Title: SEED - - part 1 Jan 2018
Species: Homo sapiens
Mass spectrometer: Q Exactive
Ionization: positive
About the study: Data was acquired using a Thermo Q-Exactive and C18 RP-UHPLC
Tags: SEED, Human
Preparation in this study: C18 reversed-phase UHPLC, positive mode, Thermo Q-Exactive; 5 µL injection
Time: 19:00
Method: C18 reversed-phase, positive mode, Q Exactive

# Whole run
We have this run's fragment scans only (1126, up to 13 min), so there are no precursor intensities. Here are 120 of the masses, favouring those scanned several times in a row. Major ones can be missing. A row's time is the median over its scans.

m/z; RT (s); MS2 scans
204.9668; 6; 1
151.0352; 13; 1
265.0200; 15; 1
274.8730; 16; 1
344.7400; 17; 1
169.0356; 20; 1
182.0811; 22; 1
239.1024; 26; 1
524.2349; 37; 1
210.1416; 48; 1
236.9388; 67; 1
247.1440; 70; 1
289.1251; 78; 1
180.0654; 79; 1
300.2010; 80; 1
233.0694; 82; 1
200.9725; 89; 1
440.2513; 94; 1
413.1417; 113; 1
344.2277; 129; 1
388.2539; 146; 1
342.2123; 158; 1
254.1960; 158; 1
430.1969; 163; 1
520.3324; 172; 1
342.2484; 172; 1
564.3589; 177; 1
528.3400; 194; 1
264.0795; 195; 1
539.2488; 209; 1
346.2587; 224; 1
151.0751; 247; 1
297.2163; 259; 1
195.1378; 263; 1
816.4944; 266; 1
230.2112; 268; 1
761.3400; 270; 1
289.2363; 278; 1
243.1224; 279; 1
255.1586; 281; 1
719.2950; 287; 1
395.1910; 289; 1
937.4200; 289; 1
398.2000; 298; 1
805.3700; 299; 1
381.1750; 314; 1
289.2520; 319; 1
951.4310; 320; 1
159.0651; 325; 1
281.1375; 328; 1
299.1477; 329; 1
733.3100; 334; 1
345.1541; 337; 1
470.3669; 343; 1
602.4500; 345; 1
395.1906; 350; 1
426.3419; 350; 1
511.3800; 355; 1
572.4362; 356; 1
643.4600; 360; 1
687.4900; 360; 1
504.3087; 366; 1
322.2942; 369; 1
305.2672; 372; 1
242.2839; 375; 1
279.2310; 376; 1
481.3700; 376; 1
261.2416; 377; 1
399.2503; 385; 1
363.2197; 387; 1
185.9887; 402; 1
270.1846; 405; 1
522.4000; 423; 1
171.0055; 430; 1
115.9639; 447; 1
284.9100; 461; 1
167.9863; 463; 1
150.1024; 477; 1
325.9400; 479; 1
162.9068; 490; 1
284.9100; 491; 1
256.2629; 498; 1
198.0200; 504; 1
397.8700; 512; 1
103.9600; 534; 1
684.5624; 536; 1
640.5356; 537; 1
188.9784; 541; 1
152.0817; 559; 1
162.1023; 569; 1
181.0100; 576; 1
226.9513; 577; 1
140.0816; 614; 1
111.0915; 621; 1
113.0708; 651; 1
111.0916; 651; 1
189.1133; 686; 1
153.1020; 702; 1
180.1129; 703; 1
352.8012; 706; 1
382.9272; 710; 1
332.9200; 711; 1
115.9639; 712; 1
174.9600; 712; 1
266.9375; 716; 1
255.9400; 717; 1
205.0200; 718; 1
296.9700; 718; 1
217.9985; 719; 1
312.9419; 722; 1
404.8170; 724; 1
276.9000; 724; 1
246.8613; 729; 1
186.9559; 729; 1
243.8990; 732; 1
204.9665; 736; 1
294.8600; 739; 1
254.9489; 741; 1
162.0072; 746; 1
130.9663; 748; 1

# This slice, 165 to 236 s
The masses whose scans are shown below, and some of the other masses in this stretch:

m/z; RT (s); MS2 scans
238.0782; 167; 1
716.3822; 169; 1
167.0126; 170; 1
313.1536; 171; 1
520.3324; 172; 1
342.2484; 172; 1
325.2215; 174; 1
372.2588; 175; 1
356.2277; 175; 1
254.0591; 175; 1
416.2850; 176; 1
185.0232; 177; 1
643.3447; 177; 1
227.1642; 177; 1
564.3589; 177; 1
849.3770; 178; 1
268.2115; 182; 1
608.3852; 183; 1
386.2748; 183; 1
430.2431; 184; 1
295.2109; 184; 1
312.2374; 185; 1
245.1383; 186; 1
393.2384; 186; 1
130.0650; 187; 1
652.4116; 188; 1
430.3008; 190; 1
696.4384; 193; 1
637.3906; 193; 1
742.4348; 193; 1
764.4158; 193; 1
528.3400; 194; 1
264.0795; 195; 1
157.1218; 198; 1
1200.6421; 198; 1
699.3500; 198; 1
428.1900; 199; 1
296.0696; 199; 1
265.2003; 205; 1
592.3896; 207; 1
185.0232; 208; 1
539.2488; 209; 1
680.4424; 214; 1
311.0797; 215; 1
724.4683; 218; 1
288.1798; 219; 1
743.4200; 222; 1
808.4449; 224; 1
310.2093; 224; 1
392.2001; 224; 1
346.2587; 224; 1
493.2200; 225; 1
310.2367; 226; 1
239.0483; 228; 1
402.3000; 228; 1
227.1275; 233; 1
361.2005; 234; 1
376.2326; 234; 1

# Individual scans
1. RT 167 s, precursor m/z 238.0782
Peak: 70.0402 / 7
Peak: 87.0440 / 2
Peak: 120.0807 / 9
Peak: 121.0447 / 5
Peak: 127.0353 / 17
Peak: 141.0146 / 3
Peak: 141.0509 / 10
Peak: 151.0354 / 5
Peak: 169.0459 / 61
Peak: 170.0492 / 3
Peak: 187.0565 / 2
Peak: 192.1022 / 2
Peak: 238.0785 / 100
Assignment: C11H10F2N3O+; most likely C11H9F2N3O as [M+H]+. No structure assigned. (p = 0.98).
Possible structures for C11H9F2N3O [M+H]+ (probability): Fc1ccc(C2(Cn3cncn3)CO2)c(F)c1 (49%); none of these (51%)
Assigned peaks: 120.0807 C8H10N+ (C3F2N2O lost); 121.0447 C8H6F+ (C3H4FN3O lost); 127.0353 C7H5F2+ (C4H5N3O lost); 141.0146 C7H3F2O+ (C4H7N3 lost); 141.0509 C8H7F2+ (C3H3N3O lost); 151.0354 C9H5F2+ (C2H5N3O lost); 169.0459 C9H7F2O+ (C2H3N3 lost); 238.0785 C11H10F2N3O+ (precursor)

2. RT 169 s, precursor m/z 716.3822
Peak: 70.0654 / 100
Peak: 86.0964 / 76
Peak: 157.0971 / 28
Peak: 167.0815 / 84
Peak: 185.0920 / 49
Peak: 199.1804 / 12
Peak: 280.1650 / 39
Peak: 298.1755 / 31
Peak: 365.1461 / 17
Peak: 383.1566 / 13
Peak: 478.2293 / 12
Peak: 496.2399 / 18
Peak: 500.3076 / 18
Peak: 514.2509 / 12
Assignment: C31H54N7O12+; most likely C31H53N7O12 as [M+H]+. No structure assigned. (p = 0.98). Class: Polypeptides.
Assigned peaks: 70.0654 C4H8N+; 86.0964 C5H12N+; 157.0971 C7H13N2O2+; 167.0815 C8H11N2O2+; 185.0920 C8H13N2O3+; 199.1804 C11H23N2O+; 280.1650 C14H22N3O3+; 298.1755 C14H24N3O4+; 365.1461 C16H21N4O6+; 514.2509 C22H36N5O9+

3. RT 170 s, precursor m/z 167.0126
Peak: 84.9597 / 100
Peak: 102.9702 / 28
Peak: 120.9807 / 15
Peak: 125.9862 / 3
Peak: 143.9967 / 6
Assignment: Likely inorganic or metal-containing ion. (p = 0.80)

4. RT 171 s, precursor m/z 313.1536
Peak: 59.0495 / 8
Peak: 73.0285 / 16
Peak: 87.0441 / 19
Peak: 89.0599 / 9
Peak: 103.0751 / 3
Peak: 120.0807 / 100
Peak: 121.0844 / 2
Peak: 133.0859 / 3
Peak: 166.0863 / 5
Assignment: [M+H]+ of C18H20N2O3; probably Phe-Phe, NC(Cc1ccccc1)C(=O)NC(Cc1ccccc1)C(=O)O or a near isomer. (p = 0.87). Class: Carboxylic acids and derivatives.
Assigned peaks: 59.0495 C3H7O+; 73.0285 C3H5O2+; 87.0441 C4H7O2+; 120.0807 C8H10N+ (C10H11NO3 lost); 166.0863 C9H12NO2+ (C9H9NO lost)

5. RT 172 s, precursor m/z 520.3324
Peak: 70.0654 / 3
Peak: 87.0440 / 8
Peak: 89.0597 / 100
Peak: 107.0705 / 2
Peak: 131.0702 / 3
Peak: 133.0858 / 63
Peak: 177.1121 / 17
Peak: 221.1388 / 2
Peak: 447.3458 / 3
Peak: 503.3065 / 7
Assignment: undecaethylene glycol, C22H46O12, [M+NH4]+, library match (level 2). SMILES OCCOCCOCCOCCOCCOCCOCCOCCOCCOCCOCCO. (Organooxygen compounds).
Assigned peaks: 87.0440 C4H7O2+; 89.0597 C4H9O2+ from *CCOCCO; 131.0702 C6H11O3+; 133.0858 C6H13O3+ from *CCOCCOCCO; 177.1121 C8H17O4+ from *CCOCCOCCOCCO; 221.1388 C10H21O5+ from *CCOCCOCCOCCOCCO; 503.3065 C22H47O12+ (NH3 lost)

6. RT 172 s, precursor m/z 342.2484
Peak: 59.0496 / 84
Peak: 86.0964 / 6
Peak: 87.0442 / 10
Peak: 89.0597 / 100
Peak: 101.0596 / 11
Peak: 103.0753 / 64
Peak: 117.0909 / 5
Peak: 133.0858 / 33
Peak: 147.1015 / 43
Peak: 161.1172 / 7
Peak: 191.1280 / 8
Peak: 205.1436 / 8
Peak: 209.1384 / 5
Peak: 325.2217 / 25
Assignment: C15H36NO7+; most likely C15H32O7 as [M+NH4]+. No structure assigned. (p = 0.99). Class: Organooxygen compounds.
Possible structures for C15H32O7 [M+NH4]+ (probability): CCOCCOCCOCCOCCOCCOCCOC (11%); COCCOCCCOCCOCCOCCOCCOC (in silico) (8%); OCCCOCCCOCCCOCCOCCOCCO (in silico) (3%); none of these (78%)
Assigned peaks: 59.0496 C3H7O+; 87.0442 C4H7O2+; 89.0597 C4H9O2+; 101.0596 C5H9O2+; 103.0753 C5H11O2+; 117.0909 C6H13O2+; 133.0858 C6H13O3+; 147.1015 C7H15O3+; 161.1172 C8H17O3+; 209.1384 C9H21O5+ (C6H15NO2 lost); 325.2217 C15H33O7+ (NH3 lost)

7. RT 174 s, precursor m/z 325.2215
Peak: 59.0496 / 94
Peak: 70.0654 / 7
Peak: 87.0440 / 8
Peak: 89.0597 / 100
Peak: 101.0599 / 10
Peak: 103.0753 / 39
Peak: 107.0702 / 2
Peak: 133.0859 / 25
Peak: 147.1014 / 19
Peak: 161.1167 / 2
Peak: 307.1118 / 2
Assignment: Appears at about the same time as scan 6, and together they fit one molecule, C15H32O7, as [M+NH4]+ there and [M+H]+ here. So this ion is probably C15H33O7+.
Possible structures for C15H32O7 [M+H]+ (probability): OCCCOCCCOCCCOCCOCCOCCO (in silico) (6%); CCOCCOCCOCCOCCOCCOCCOC (5%); COCCOCCCOCCOCCOCCOCCOC (in silico) (3%); none of these (86%)
Assigned peaks: 59.0496 C3H7O+; 87.0440 C4H7O2+; 89.0597 C4H9O2+; 101.0599 C5H9O2+; 103.0753 C5H11O2+; 133.0859 C6H13O3+ (C9H20O4 lost); 147.1014 C7H15O3+ (C8H18O4 lost)

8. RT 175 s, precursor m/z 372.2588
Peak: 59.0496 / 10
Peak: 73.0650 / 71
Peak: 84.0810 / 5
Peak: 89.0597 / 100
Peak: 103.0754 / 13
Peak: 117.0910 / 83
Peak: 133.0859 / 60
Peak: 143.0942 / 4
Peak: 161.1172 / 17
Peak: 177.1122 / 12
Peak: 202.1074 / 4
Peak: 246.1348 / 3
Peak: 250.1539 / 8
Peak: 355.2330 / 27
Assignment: Likely CCOCCOCCOCCOCCOCCOCCOCCO (C16H34O8, [M+NH4]+). (p = 0.72). Class: Organooxygen compounds.
Possible structures for C16H34O8 [M+NH4]+ (probability): CCOCCOCCOCCOCCOCCOCCOCCO (72%); none of these (28%)
Assigned peaks: 59.0496 C3H7O+; 73.0650 C4H9O+ from *CCOCC; 89.0597 C4H9O2+; 103.0754 C5H11O2+ from *COCCOCC; 117.0910 C6H13O2+ from *CCOCCOCC; 133.0859 C6H13O3+; 161.1172 C8H17O3+ from *CCOCCOCCOCC; 177.1122 C8H17O4+; 355.2330 C16H35O8+ (NH3 lost)

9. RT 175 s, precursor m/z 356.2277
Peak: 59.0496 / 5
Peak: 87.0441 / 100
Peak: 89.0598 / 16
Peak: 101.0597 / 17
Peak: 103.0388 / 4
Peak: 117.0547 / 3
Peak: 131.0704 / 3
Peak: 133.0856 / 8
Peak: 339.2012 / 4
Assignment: C15H34NO8+; most likely C15H30O8 as [M+NH4]+. No structure assigned. (p = 0.97).
Assigned peaks: 59.0496 C3H7O+; 87.0441 C4H7O2+; 89.0598 C4H9O2+; 101.0597 C5H9O2+; 133.0856 C6H13O3+; 339.2012 C15H31O8+ (NH3 lost)

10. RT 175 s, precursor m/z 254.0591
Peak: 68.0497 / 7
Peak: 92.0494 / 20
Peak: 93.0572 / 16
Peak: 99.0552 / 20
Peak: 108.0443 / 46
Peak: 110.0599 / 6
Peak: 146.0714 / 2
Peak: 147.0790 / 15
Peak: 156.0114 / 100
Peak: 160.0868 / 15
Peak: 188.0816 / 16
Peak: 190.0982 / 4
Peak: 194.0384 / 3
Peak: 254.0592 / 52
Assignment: C10H12N3O3S+; most likely C10H11N3O3S as [M+H]+. No structure assigned. (p = 1.00). Class: Benzene and substituted derivatives.
Assigned peaks: 68.0497 C4H6N+ (C6H6N2O3S lost); 92.0494 C6H6N+ (C4H6N2O3S lost); 93.0572 C6H7N+•; 99.0552 C4H7N2O+ (C6H5NO2S lost); 108.0443 C6H6NO+ (C4H6N2O2S lost); 110.0599 C6H8NO+ (C4H4N2O2S lost); 147.0790 C8H9N3+•; 156.0114 C6H6NO2S+ (C4H6N2O lost); 160.0868 C9H10N3+ (CH2O3S lost); 188.0816 C10H10N3O+ (H2O2S lost); 190.0982 C10H12N3O+ (O2S lost); 254.0592 C10H12N3O3S+ (precursor)

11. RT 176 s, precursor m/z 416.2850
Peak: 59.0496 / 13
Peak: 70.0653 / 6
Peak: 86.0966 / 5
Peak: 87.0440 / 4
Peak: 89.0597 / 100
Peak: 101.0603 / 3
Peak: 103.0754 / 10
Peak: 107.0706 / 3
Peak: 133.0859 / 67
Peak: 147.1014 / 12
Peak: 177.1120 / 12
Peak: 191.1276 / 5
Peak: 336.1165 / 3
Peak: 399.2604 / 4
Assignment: C18H42NO9+; most likely C18H38O9 as [M+NH4]+. No structure assigned. (p = 0.99). Class: Organooxygen compounds.
Possible structures for C18H38O9 [M+NH4]+ (probability): CC(O)COC(C)COCCOCCOCCOCCOCCOCCO (in silico) (13%); COCCOCCOCCOCCOCCOCCOCCOCCCO (5%); COCCOCCOCCOCCOCCOCCOCCOCCOC (5%); CC(CO)OCC(C)OCCOCCOCCOCCOCCOCCO (in silico) (3%); none of these (74%)
Assigned peaks: 59.0496 C3H7O+; 87.0440 C4H7O2+; 89.0597 C4H9O2+; 103.0754 C5H11O2+; 133.0859 C6H13O3+; 147.1014 C7H15O3+; 177.1120 C8H17O4+; 191.1276 C9H19O4+; 399.2604 C18H39O9+ (NH3 lost)

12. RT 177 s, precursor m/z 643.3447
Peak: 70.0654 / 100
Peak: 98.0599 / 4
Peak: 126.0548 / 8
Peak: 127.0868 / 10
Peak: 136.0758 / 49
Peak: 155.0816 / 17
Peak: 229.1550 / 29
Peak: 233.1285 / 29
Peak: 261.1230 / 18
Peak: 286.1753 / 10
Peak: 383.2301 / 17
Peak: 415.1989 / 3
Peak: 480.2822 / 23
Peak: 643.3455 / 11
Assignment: C32H47N6O8+; most likely C32H46N6O8 as [M+H]+. No structure assigned. (p = 1.00). Class: Polypeptides.
Possible structures for C32H46N6O8 [M+H]+ (probability): CCC(C)C(NC(=O)C1CCCN1C(=O)CNC(=O)C1CCCN1C(=O)C1CCCN1C(=O)C(N)Cc1ccc(O)cc1)C(=O)O (in silico) (9%); CC(C)CC(NC(=O)C1CCCN1C(=O)CNC(=O)C1CCCN1C(=O)C1CCCN1C(=O)C(N)Cc1ccc(O)cc1)C(=O)O (in silico) (7%); none of these (84%)
Assigned peaks: 70.0654 C4H8N+; 126.0548 C6H8NO2+; 127.0868 C6H11N2O+; 136.0758 C8H10NO+; 155.0816 C7H11N2O2+; 229.1550 C11H21N2O3+; 233.1285 C13H17N2O2+; 261.1230 C14H17N2O3+; 286.1753 C13H24N3O4+; 480.2822 C23H38N5O6+ (C9H9NO2 lost); 643.3455 C32H47N6O8+ (precursor)

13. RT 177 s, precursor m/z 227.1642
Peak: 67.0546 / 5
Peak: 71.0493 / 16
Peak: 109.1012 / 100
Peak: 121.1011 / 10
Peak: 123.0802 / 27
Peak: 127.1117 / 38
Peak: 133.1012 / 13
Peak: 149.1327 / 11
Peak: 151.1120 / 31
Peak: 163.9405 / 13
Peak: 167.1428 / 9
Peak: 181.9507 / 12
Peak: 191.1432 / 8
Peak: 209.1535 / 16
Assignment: Ion formula C13H23O3+; adduct and structure open. (p = 1.00).
Assigned peaks: 67.0546 C5H7+ (C8H16O3 lost); 71.0493 C4H7O+ (C9H16O2 lost); 109.1012 C8H13+ (C5H10O3 lost); 121.1011 C9H13+ (C4H10O3 lost); 123.0802 C8H11O+ (C5H12O2 lost); 127.1117 C8H15O+ (C5H8O2 lost); 133.1012 C10H13+; 149.1327 C11H17+ (C2H6O3 lost); 151.1120 C10H15O+ (C3H8O2 lost); 167.1428 C11H19O+ (C2H4O2 lost); 191.1432 C13H19O+ (2 H2O lost); 209.1535 C13H21O2+ (H2O lost)

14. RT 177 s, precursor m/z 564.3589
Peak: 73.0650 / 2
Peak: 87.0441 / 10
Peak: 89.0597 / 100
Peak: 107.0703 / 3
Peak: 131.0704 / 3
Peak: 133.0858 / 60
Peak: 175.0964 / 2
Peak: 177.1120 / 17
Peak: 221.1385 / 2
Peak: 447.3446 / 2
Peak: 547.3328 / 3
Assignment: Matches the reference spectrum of dodecaethylene glycol. Formula C24H50O13, ion [M+NH4]+, structure OCCOCCOCCOCCOCCOCCOCCOCCOCCOCCOCCOCCO. Regioisomers cannot be ruled out by MS2. Class: Organic oxygen compounds / Organooxygen compounds.
Assigned peaks: 73.0650 C4H9O+; 87.0441 C4H7O2+; 89.0597 C4H9O2+ from *CCOCCO; 131.0704 C6H11O3+; 133.0858 C6H13O3+ from *CCOCCOCCO; 175.0964 C8H15O4+; 177.1120 C8H17O4+ from *CCOCCOCCOCCO; 221.1385 C10H21O5+ from *CCOCCOCCOCCOCCO; 547.3328 C24H51O13+ (NH3 lost)

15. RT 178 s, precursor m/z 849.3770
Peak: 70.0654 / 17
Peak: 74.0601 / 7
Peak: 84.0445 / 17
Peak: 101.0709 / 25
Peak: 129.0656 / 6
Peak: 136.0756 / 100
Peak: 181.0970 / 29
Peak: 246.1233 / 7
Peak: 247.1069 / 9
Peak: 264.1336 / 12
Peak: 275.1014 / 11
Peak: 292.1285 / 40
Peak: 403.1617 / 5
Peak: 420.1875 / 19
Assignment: Ion formula C41H53N8O12+; adduct and structure open. (p = 0.97). Class: Polypeptides.
Assigned peaks: 70.0654 C4H8N+; 74.0601 C3H8NO+; 84.0445 C4H6NO+; 101.0709 C4H9N2O+; 129.0656 C5H9N2O2+; 136.0756 C8H10NO+; 181.0970 C9H13N2O2+; 246.1233 C13H16N3O2+; 247.1069 C13H15N2O3+; 264.1336 C13H18N3O3+; 292.1285 C14H18N3O4+

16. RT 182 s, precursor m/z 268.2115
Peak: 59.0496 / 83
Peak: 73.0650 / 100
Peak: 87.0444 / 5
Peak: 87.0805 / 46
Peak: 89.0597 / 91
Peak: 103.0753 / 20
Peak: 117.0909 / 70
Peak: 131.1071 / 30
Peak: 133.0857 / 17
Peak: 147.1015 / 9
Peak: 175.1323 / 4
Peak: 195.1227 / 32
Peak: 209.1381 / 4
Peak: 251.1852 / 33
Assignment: C12H30NO5+; most likely C12H26O5 as [M+NH4]+. No structure assigned. (p = 0.99). Class: Organooxygen compounds.
Assigned peaks: 59.0496 C3H7O+; 73.0650 C4H9O+; 87.0444 C4H7O2+; 87.0805 C5H11O+; 89.0597 C4H9O2+; 103.0753 C5H11O2+; 117.0909 C6H13O2+; 131.1071 C7H15O2+; 133.0857 C6H13O3+; 147.1015 C7H15O3+; 175.1323 C9H19O3+; 195.1227 C8H19O5+ (C4H11N lost); 209.1381 C9H21O5+ (C3H9N lost); 251.1852 C12H27O5+ (NH3 lost)

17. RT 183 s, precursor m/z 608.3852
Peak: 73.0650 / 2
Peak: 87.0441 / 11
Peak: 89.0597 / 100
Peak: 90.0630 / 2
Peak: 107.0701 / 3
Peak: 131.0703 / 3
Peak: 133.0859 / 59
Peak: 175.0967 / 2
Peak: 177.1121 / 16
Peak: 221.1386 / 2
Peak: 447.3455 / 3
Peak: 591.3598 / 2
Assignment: Level 3: C26H54O14 | [M+NH4]+ | HO-PEG13-OH or isomer | OCCOCCOCCOCCOCCOCCOCCOCCOCCOCCOCCOCCOCCO.
Assigned peaks: 73.0650 C4H9O+; 87.0441 C4H7O2+; 89.0597 C4H9O2+; 133.0859 C6H13O3+; 177.1121 C8H17O4+; 221.1386 C10H21O5+

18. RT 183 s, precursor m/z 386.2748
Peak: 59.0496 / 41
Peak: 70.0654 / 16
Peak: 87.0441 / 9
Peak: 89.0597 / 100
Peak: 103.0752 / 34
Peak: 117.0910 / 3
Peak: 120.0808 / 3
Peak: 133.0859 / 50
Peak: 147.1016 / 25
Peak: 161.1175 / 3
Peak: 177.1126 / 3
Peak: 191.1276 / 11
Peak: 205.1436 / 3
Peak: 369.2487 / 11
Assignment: C17H40NO8+; most likely C17H36O8 as [M+NH4]+. No structure assigned. (p = 0.99). Class: Organooxygen compounds.
Assigned peaks: 59.0496 C3H7O+; 87.0441 C4H7O2+; 89.0597 C4H9O2+; 103.0752 C5H11O2+; 133.0859 C6H13O3+; 147.1016 C7H15O3+; 191.1276 C9H19O4+; 369.2487 C17H37O8+ (NH3 lost)

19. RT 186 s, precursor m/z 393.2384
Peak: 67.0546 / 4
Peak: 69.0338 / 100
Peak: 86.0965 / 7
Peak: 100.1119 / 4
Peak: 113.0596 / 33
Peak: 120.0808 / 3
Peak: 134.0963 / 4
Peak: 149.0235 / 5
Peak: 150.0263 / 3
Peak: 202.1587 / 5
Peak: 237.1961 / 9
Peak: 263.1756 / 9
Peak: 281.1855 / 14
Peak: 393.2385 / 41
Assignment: [M+H]+ of C21H32N2O5; best candidate, uncertain: CC(C)CNCC(O)C(Cc1ccccc1)NC(=O)OC1COC2OCCC12. (p = 0.54). Class: Benzene and substituted derivatives.
Possible structures for C21H32N2O5 [M+H]+ (probability): CC(C)CNCC(O)C(Cc1ccccc1)NC(=O)OC1COC2OCCC12 (54%); none of these (46%)
Assigned peaks: 69.0338 C4H5O+; 86.0965 C5H12N+; 100.1119 C6H14N+; 113.0596 C6H9O2+; 134.0963 C9H12N+; 149.0235 C8H5O3+; 202.1587 C14H20N+ (C7H13NO5 lost); 237.1961 C14H25N2O+ (C7H8O4 lost); 263.1756 C15H23N2O2+ (C6H10O3 lost); 281.1855 C15H25N2O3+ (C6H8O2 lost); 393.2385 C21H33N2O5+ (precursor)

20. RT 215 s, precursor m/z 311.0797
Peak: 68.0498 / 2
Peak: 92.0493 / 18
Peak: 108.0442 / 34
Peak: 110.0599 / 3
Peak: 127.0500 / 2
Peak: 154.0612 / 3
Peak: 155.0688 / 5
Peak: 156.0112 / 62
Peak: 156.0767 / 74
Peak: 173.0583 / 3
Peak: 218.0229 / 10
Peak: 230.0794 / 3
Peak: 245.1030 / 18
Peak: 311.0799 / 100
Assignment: [M+H]+ of Sulfadimethoxine (C12H14N4O4S); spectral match. COc1cc(NS(=O)(=O)c2ccc(N)cc2)nc(OC)n1 Could also be Sulfadoxine (COc1ncnc(NS(=O)(=O)c2ccc(N)cc2)c1OC).
Assigned peaks: 92.0493 C6H6N+; 108.0442 C6H6NO+; 110.0599 C6H8NO+; 127.0500 C5H7N2O2+ (C7H8N2O2S lost); 154.0612 C6H8N3O2+ (C6H7NO2S lost); 156.0112 C6H6NO2S+ (C6H9N3O2 lost); 156.0767 C6H10N3O2+ (C6H5NO2S lost); 218.0229 C6H8N3O4S+ (C6H7N lost); 245.1030 C12H13N4O2+ (H2O2S lost); 311.0799 C12H15N4O4S+ (precursor)

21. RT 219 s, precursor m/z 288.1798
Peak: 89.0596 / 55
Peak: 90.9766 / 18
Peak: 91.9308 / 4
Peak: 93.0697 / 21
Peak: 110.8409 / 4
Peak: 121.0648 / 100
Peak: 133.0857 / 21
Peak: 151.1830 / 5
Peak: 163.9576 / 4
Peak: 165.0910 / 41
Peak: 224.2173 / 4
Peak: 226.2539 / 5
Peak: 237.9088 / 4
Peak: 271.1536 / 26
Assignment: Likely 2-[2-[2-(2-phenoxyethoxy)ethoxy]ethoxy]ethanol, OCCOCCOCCOCCOc1ccccc1 (C14H22O5, [M+NH4]+). (p = 0.74). Class: Phenol ethers.
Possible structures for C14H22O5 [M+NH4]+ (probability): 2-[2-[2-(2-phenoxyethoxy)ethoxy]ethoxy]ethanol, OCCOCCOCCOCCOc1ccccc1 (74%); none of these (26%)
Assigned peaks: 89.0596 C4H9O2+ from *CCOCCO; 93.0697 C7H9+ (C7H17NO5 lost); 121.0648 C8H9O+ from *CCOc1ccccc1; 133.0857 C6H13O3+ from *CCOCCOCCO; 271.1536 C14H23O5+ (NH3 lost)

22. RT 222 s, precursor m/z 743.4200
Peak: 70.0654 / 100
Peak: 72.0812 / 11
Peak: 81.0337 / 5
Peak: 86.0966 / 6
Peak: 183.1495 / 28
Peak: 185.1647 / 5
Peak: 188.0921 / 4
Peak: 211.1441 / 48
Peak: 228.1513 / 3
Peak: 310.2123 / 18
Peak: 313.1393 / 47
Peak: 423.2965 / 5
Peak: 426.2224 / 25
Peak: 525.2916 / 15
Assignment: Ion formula probably C34H59N6O12+. (p = 0.68).
Assigned peaks: 70.0654 C4H8N+; 72.0812 C4H10N+; 81.0337 C5H5O+; 86.0966 C5H12N+; 183.1495 C10H19N2O+; 185.1647 C10H21N2O+; 211.1441 C11H19N2O2+; 310.2123 C16H28N3O3+; 426.2224 C20H32N3O7+

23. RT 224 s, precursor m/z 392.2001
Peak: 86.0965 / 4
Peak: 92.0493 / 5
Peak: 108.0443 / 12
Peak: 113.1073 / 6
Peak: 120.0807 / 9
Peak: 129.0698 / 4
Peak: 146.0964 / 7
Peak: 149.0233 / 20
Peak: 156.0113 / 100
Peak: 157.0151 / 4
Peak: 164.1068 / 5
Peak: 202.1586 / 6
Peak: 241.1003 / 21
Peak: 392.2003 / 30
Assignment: Likely CC(C)CN(CC(O)C(N)Cc1ccccc1)S(=O)(=O)c1ccc(N)cc1 (C20H29N3O3S, [M+H]+). (p = 0.71). Class: Benzene and substituted derivatives.
Possible structures for C20H29N3O3S [M+H]+ (probability): CC(C)CN(CC(O)C(N)Cc1ccccc1)S(=O)(=O)c1ccc(N)cc1 (71%); none of these (29%)
Assigned peaks: 86.0965 C5H12N+; 92.0493 C6H6N+ from *c1ccc(N)cc1; 108.0443 C6H6NO+; 113.1073 C6H13N2+; 120.0807 C8H10N+ from *C(N)Cc1ccccc1; 129.0698 C10H9+; 146.0964 C10H12N+; 149.0233 C8H5O3+; 156.0113 C6H6NO2S+ from *S(=O)(=O)c1ccc(N)cc1; 164.1068 C10H14NO+ from *CC(O)C(N)Cc1ccccc1; 202.1586 C14H20N+ (C6H10N2O3S lost); 241.1003 C11H17N2O2S+ from *CN(CC(C)C)S(=O)(=O)c1ccc(N)cc1; 392.2003 C20H30N3O3S+ (precursor)

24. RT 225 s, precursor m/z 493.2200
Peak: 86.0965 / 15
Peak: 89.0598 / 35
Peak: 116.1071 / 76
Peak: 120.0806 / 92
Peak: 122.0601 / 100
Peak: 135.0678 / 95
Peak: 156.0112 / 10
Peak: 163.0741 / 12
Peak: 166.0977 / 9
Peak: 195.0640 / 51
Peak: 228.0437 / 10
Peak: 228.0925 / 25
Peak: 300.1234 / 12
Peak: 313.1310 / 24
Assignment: Low-mass fragments fit 122.0601 C7H8NO+, 120.0806 C8H10N+, 116.1071 C6H14NO+, 89.0598 C4H9O2+, 86.0965 C5H12N+.

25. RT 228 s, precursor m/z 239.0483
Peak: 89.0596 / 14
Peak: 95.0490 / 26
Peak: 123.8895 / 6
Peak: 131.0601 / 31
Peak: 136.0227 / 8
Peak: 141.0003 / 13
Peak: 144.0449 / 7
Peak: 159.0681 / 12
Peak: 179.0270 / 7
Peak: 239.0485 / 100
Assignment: [M+H]+ of C10H10N2O3S; best candidate, uncertain: N-(5-methyl-1,2-oxazol-3-yl)benzenesulfonamide, Cc1cc(NS(=O)(=O)c2ccccc2)no1. (p = 0.57).
Possible structures for C10H10N2O3S [M+H]+ (probability): N-(5-methyl-1,2-oxazol-3-yl)benzenesulfonamide, Cc1cc(NS(=O)(=O)c2ccccc2)no1 (57%); none of these (43%)
Assigned peaks: 95.0490 C6H7O+ (C4H4N2O2S lost); 131.0601 C8H7N2+ (C2H4O3S lost); 141.0003 C6H5O2S+ (C4H6N2O lost); 144.0449 C9H6NO+ (CH5NO2S lost); 159.0681 C10H9NO+•; 179.0270 C8H7N2OS+ (C2H4O2 lost); 239.0485 C10H11N2O3S+ (precursor)

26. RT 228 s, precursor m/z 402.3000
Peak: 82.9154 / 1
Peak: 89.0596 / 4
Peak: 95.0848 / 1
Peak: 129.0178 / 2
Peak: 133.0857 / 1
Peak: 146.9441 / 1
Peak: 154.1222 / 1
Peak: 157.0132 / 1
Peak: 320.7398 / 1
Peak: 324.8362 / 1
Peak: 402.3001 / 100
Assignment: Low-mass fragments fit 95.0848 C7H11+, 89.0596 C4H9O2+.

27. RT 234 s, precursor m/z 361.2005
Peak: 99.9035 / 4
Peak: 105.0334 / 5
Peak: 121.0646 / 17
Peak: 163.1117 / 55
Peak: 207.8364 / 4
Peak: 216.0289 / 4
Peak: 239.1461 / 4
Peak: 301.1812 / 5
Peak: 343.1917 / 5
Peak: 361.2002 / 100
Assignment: [M+H]+ of C21H28O5; best candidate, uncertain: Cortisone, CC12CCC(=O)C=C1CCC1C2C(=O)CC2(C)C1CCC2(O)C(=O)CO. (p = 0.65).
Possible structures for C21H28O5 [M+H]+ (probability): Cortisone, CC12CCC(=O)C=C1CCC1C2C(=O)CC2(C)C1CCC2(O)C(=O)CO (65%); none of these (35%)
Assigned peaks: 105.0334 C7H5O+; 121.0646 C8H9O+; 163.1117 C11H15O+ (C10H14O4 lost); 301.1812 C19H25O3+ (C2H4O2 lost); 343.1917 C21H27O4+ (H2O lost); 361.2002 C21H29O5+ (precursor)

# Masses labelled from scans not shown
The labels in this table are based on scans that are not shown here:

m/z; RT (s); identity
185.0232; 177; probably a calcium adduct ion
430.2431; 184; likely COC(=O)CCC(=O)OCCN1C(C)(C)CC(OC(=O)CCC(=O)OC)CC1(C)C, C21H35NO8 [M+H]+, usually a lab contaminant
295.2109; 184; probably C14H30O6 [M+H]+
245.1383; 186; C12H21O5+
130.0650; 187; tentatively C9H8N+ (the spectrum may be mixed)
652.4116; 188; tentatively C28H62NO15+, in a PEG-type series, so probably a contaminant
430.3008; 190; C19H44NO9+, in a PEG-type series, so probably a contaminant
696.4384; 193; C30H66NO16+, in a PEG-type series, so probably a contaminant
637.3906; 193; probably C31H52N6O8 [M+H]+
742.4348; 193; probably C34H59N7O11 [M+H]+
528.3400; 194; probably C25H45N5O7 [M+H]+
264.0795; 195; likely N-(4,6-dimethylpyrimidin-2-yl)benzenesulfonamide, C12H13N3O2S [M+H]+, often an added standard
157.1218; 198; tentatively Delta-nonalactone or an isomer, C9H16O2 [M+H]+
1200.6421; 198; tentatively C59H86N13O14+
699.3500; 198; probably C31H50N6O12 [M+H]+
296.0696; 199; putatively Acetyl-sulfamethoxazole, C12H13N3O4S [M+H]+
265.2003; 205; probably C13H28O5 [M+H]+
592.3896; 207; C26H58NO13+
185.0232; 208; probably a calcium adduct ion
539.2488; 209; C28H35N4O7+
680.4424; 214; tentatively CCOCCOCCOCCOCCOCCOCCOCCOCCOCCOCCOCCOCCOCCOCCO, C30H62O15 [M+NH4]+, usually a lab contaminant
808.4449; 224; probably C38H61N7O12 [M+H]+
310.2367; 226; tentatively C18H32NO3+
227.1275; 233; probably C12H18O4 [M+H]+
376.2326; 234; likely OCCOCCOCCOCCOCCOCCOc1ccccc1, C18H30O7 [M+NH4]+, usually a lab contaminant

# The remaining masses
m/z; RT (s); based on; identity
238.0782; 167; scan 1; probably C11H9F2N3O [M+H]+
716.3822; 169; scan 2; probably C31H53N7O12 [M+H]+
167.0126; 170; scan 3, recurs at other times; probably an inorganic or metal-containing ion (perhaps background, or a peak's tail)
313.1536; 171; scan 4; likely Phe-Phe or an isomer, C18H20N2O3 [M+H]+
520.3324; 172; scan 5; putatively undecaethylene glycol, C22H46O12 [M+NH4]+, usually a lab contaminant
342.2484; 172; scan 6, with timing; probably [M+NH4]+ of the molecule that gives 325.2215 (C15H32O7)
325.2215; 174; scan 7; probably C15H32O7 [M+H]+
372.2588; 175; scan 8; likely CCOCCOCCOCCOCCOCCOCCOCCO, C16H34O8 [M+NH4]+, usually a lab contaminant
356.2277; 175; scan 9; probably C15H30O8 [M+NH4]+
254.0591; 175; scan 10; probably C10H11N3O3S [M+H]+
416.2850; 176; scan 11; probably C18H38O9 [M+NH4]+
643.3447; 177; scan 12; probably C32H46N6O8 [M+H]+
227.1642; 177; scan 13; C13H23O3+
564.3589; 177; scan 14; putatively dodecaethylene glycol, C24H50O13 [M+NH4]+, usually a lab contaminant
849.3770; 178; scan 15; C41H53N8O12+
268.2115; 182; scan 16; probably C12H26O5 [M+NH4]+
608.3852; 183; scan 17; tentatively HO-PEG13-OH or an isomer, C26H54O14 [M+NH4]+, usually a lab contaminant
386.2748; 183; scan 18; probably C17H36O8 [M+NH4]+, in a PEG-type series, so probably a contaminant
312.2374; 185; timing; probably [M+NH4]+ of the molecule that gives 295.2109 (C14H30O6)
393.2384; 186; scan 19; tentatively CC(C)CNCC(O)C(Cc1ccccc1)NC(=O)OC1COC2OCCC12, C21H32N2O5 [M+H]+
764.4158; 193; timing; probably [M+Na]+ of the molecule that gives 742.4348 (C34H59N7O11)
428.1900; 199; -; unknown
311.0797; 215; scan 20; putatively Sulfadimethoxine or an isomer, C12H14N4O4S [M+H]+, often an added standard
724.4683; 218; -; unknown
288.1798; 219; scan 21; likely 2-[2-[2-(2-phenoxyethoxy)ethoxy]ethoxy]ethanol, C14H22O5 [M+NH4]+, usually a lab contaminant
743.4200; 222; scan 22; tentatively C34H59N6O12+
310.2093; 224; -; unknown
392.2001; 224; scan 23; likely CC(C)CN(CC(O)C(N)Cc1ccccc1)S(=O)(=O)c1ccc(N)cc1, C20H29N3O3S [M+H]+
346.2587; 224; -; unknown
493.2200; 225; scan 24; unknown
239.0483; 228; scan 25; tentatively N-(5-methyl-1,2-oxazol-3-yl)benzenesulfonamide, C10H10N2O3S [M+H]+
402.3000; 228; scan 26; unknown
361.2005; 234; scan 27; tentatively Cortisone, C21H28O5 [M+H]+

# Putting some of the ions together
- At 174 s, 2 masses probably come from one molecule, C15H32O7: 325.2215 [M+H]+ and 342.2484 [M+NH4]+.
- At 184 s, 2 masses probably come from one molecule, C14H30O6: 295.2109 [M+H]+ and 312.2374 [M+NH4]+.
- At 193 s, 2 masses probably come from one molecule, C34H59N7O11: 742.4348 [M+H]+ and 764.4158 [M+Na]+.